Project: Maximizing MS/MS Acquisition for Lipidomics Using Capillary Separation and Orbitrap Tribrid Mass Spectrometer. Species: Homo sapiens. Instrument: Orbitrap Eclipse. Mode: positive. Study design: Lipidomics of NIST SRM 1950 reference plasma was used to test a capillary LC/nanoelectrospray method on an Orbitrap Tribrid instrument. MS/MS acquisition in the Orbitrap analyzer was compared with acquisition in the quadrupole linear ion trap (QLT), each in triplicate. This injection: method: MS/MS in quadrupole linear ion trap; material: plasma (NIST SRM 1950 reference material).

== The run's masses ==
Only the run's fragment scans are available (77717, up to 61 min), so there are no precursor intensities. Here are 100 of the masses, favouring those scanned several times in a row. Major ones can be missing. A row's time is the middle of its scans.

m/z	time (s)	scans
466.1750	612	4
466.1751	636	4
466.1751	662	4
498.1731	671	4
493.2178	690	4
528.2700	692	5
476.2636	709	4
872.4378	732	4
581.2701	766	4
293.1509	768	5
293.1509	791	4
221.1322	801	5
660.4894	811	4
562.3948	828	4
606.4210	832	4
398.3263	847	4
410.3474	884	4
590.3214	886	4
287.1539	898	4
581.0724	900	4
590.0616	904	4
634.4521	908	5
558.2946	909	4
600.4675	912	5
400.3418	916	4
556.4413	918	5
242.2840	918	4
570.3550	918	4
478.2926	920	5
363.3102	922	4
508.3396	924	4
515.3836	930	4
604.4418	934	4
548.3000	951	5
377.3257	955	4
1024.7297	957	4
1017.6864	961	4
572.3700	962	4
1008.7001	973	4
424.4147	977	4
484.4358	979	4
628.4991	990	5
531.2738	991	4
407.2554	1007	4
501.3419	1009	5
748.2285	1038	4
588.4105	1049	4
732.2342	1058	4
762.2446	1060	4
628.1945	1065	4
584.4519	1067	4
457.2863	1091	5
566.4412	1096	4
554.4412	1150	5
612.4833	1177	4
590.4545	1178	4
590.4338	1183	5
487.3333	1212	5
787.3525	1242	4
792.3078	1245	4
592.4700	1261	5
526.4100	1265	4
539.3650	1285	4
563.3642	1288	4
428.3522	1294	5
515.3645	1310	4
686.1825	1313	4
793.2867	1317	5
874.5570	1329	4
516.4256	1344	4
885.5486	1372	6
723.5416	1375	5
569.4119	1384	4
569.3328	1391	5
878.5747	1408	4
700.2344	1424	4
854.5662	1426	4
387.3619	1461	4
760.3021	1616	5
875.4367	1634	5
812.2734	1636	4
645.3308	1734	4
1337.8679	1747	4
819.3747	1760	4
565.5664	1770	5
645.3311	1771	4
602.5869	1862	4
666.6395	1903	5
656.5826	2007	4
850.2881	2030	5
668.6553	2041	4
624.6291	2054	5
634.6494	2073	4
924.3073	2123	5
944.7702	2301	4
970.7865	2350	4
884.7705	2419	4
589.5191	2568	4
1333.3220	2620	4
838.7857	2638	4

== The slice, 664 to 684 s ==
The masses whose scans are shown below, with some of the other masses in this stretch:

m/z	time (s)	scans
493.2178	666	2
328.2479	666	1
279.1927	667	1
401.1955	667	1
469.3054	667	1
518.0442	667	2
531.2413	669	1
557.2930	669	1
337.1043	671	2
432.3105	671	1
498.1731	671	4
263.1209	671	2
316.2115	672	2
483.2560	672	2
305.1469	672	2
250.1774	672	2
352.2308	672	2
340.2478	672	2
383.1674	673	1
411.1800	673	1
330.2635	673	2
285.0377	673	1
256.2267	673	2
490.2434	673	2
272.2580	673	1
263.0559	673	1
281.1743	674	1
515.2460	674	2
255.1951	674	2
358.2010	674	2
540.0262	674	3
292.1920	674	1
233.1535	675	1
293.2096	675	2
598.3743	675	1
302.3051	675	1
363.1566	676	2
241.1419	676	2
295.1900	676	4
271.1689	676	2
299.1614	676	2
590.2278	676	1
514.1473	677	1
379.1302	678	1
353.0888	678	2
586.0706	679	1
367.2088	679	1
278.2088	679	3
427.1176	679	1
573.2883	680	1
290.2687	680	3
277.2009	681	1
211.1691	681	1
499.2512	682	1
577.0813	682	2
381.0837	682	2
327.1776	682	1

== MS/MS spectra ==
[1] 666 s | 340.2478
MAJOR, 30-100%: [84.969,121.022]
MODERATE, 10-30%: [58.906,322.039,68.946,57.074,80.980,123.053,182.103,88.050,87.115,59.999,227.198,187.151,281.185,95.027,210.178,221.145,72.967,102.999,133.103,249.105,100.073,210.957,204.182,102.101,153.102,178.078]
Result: Best ion formula, uncertain: C19H34NO4+. This scan alone may not settle the call. Some main peaks are unassigned, so the spectrum may be mixed.

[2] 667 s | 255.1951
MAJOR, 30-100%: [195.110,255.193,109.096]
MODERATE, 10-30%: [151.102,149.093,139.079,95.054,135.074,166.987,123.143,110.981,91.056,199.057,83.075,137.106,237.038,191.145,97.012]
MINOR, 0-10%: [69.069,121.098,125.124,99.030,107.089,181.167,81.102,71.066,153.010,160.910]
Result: Best ion formula, uncertain: C15H27O3+. This scan alone may not settle the call. Some main peaks are unassigned, so the spectrum may be mixed.

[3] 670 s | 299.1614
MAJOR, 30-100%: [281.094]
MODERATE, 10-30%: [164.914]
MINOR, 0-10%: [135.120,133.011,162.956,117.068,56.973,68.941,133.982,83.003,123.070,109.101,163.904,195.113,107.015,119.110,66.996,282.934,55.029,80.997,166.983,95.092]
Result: Best ion formula, uncertain: C17H24NaO3+. This ion alone may not settle the call. Some main peaks are unassigned, so the spectrum may be mixed.

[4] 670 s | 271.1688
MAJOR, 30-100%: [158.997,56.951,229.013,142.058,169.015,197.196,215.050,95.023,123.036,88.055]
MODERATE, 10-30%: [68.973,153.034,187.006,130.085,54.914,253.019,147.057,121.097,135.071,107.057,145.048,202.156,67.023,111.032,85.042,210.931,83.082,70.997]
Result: No annotation.

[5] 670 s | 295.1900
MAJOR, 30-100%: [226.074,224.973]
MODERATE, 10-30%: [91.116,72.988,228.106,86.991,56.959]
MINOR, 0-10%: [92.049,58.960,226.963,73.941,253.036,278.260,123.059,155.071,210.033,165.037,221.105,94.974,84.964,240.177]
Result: Reads as siloxane background ion. This scan alone may not settle the call. Estimated probability 0.93.

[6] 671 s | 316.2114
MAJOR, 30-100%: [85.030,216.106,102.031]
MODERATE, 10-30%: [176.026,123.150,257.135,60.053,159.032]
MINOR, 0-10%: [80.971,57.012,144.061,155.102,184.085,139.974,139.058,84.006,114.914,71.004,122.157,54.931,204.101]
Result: The ion is C16H30NO5+. This scan alone may not settle the call. Some main peaks are unassigned, so the spectrum may be mixed.

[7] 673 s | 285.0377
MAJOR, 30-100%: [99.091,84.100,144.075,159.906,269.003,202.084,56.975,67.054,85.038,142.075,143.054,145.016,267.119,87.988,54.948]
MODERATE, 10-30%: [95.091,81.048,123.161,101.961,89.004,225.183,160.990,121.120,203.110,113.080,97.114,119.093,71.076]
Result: Unassigned.

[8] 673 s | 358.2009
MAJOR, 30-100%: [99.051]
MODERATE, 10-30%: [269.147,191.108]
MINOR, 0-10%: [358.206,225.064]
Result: The ion is C21H28NO4+. This scan alone may not settle the call. Some main peaks are unassigned, so the spectrum may be mixed.

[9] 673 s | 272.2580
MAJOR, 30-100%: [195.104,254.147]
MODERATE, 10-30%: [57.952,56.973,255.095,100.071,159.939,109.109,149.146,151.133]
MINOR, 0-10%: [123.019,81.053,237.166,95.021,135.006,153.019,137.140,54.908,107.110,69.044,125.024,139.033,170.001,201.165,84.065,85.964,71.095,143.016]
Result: Best ion formula, uncertain: C16H34NO2+. Some main peaks are unassigned, so the spectrum may be mixed.

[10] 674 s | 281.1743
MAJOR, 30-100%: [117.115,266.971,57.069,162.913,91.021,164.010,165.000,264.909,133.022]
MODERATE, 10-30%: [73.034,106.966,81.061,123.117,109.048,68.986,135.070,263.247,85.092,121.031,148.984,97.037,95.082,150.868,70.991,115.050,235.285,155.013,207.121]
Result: Best ion formula, uncertain: C16H25O4+. This scan alone may not settle the call.

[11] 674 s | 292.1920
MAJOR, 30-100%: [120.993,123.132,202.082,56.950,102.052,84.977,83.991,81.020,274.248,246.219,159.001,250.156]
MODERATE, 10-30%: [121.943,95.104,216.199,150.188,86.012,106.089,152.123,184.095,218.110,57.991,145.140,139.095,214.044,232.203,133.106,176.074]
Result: No annotation.

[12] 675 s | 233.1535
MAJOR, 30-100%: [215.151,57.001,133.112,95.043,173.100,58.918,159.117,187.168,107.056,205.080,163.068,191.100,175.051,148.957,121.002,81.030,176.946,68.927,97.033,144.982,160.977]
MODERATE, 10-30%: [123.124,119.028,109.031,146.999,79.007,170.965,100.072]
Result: Best ion formula, uncertain: C15H21O2+. Some main peaks are unassigned, so the spectrum may be mixed.

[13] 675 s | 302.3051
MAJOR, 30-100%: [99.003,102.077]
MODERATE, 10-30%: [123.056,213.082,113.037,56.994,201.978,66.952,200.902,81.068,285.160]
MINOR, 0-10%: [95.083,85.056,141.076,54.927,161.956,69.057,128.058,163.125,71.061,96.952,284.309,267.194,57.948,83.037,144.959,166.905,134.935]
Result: Best ion formula, uncertain: C18H40NO2+. Some main peaks are unassigned, so the spectrum may be mixed.

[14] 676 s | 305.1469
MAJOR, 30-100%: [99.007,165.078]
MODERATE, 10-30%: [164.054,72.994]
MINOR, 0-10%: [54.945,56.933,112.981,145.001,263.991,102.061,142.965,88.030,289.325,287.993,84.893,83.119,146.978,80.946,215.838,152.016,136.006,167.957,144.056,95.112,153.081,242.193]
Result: Best ion formula, uncertain: C14H22N2NaO4+. This scan alone may not settle the call. Estimated probability 0.66.
Peaks:
- 99.007: C4H3O3+
- 165.078: C9H11NO2+•

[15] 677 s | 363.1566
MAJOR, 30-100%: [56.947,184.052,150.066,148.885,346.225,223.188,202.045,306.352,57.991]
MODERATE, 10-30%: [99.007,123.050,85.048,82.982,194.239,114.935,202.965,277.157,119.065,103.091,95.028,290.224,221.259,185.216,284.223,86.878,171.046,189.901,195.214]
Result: Best ion formula, uncertain: C21H24NaO4+. This ion alone may not settle the call. Some main peaks are unassigned, so the spectrum may be mixed.

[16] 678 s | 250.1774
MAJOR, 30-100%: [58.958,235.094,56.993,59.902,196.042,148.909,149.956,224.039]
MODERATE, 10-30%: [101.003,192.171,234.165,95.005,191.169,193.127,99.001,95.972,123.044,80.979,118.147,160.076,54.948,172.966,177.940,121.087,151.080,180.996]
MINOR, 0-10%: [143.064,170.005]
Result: Best ion formula, uncertain: C13H25NNaO2+. This ion alone may not settle the call. Some main peaks are unassigned, so the spectrum may be mixed.

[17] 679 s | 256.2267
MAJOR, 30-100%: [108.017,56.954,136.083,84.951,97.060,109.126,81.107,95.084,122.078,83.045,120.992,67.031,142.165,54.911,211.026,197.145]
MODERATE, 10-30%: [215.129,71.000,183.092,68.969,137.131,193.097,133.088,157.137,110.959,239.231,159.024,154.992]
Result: Best ion formula, uncertain: C15H30NO2+. This scan alone may not settle the call. Some main peaks are unassigned, so the spectrum may be mixed.

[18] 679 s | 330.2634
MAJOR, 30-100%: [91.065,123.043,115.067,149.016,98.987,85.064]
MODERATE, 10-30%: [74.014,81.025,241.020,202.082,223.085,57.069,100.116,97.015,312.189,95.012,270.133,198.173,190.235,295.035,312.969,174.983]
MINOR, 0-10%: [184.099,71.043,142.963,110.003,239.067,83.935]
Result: Best ion formula, uncertain: C18H36NO4+. Some main peaks are unassigned, so the spectrum may be mixed.

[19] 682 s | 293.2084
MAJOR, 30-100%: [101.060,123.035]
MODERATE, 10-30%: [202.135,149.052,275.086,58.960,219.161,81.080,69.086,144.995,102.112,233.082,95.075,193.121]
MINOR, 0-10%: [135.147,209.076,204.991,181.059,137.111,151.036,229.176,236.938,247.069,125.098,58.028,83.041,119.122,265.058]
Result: No confident match or formula.

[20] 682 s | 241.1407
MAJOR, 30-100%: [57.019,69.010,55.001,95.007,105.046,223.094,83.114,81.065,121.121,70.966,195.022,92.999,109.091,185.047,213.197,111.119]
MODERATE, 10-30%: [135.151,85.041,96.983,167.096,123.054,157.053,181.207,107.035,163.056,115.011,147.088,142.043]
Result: Unassigned.

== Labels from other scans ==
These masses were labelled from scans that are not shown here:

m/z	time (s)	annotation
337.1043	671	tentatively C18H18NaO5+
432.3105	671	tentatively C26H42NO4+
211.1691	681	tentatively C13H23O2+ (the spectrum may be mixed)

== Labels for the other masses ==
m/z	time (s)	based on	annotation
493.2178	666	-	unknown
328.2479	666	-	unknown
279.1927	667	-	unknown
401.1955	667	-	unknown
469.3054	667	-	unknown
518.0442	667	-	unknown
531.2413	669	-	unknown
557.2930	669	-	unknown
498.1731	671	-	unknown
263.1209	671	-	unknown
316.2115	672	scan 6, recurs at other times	probably C16H30NO5+ (the spectrum may be mixed) (perhaps background, or a peak's tail)
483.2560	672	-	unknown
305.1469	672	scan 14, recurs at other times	tentatively C14H22N2NaO4+ (perhaps background, or a peak's tail)
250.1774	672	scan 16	tentatively C13H25NNaO2+ (the spectrum may be mixed)
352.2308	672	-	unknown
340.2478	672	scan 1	tentatively C19H34NO4+ (the spectrum may be mixed)
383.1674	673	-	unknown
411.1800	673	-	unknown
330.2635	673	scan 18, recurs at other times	tentatively C18H36NO4+ (the spectrum may be mixed) (perhaps background, or a peak's tail)
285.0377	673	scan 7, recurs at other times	unknown (perhaps background, or a peak's tail)
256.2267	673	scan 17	tentatively C15H30NO2+ (the spectrum may be mixed)
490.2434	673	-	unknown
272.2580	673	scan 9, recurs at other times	tentatively C16H34NO2+ (the spectrum may be mixed) (perhaps background, or a peak's tail)
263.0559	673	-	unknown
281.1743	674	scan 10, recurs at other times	tentatively C16H25O4+ (perhaps background, or a peak's tail)
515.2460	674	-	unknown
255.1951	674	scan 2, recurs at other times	tentatively C15H27O3+ (the spectrum may be mixed) (perhaps background, or a peak's tail)
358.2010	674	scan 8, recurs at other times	probably C21H28NO4+ (the spectrum may be mixed) (perhaps background, or a peak's tail)
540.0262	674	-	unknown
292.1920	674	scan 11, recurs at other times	unknown (perhaps background, or a peak's tail)
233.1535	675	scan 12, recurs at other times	tentatively C15H21O2+ (the spectrum may be mixed) (perhaps background, or a peak's tail)
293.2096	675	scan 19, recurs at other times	unknown (perhaps background, or a peak's tail)
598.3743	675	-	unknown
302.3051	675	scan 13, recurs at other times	tentatively C18H40NO2+ (the spectrum may be mixed) (perhaps background, or a peak's tail)
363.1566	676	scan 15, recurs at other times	tentatively C21H24NaO4+ (the spectrum may be mixed) (perhaps background, or a peak's tail)
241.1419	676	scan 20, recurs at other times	unknown (perhaps background, or a peak's tail)
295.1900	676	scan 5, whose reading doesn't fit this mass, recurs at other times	unknown (perhaps background, or a peak's tail)
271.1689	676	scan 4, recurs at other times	unknown (perhaps background, or a peak's tail)
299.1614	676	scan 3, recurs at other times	tentatively C17H24NaO3+ (the spectrum may be mixed) (perhaps background, or a peak's tail)
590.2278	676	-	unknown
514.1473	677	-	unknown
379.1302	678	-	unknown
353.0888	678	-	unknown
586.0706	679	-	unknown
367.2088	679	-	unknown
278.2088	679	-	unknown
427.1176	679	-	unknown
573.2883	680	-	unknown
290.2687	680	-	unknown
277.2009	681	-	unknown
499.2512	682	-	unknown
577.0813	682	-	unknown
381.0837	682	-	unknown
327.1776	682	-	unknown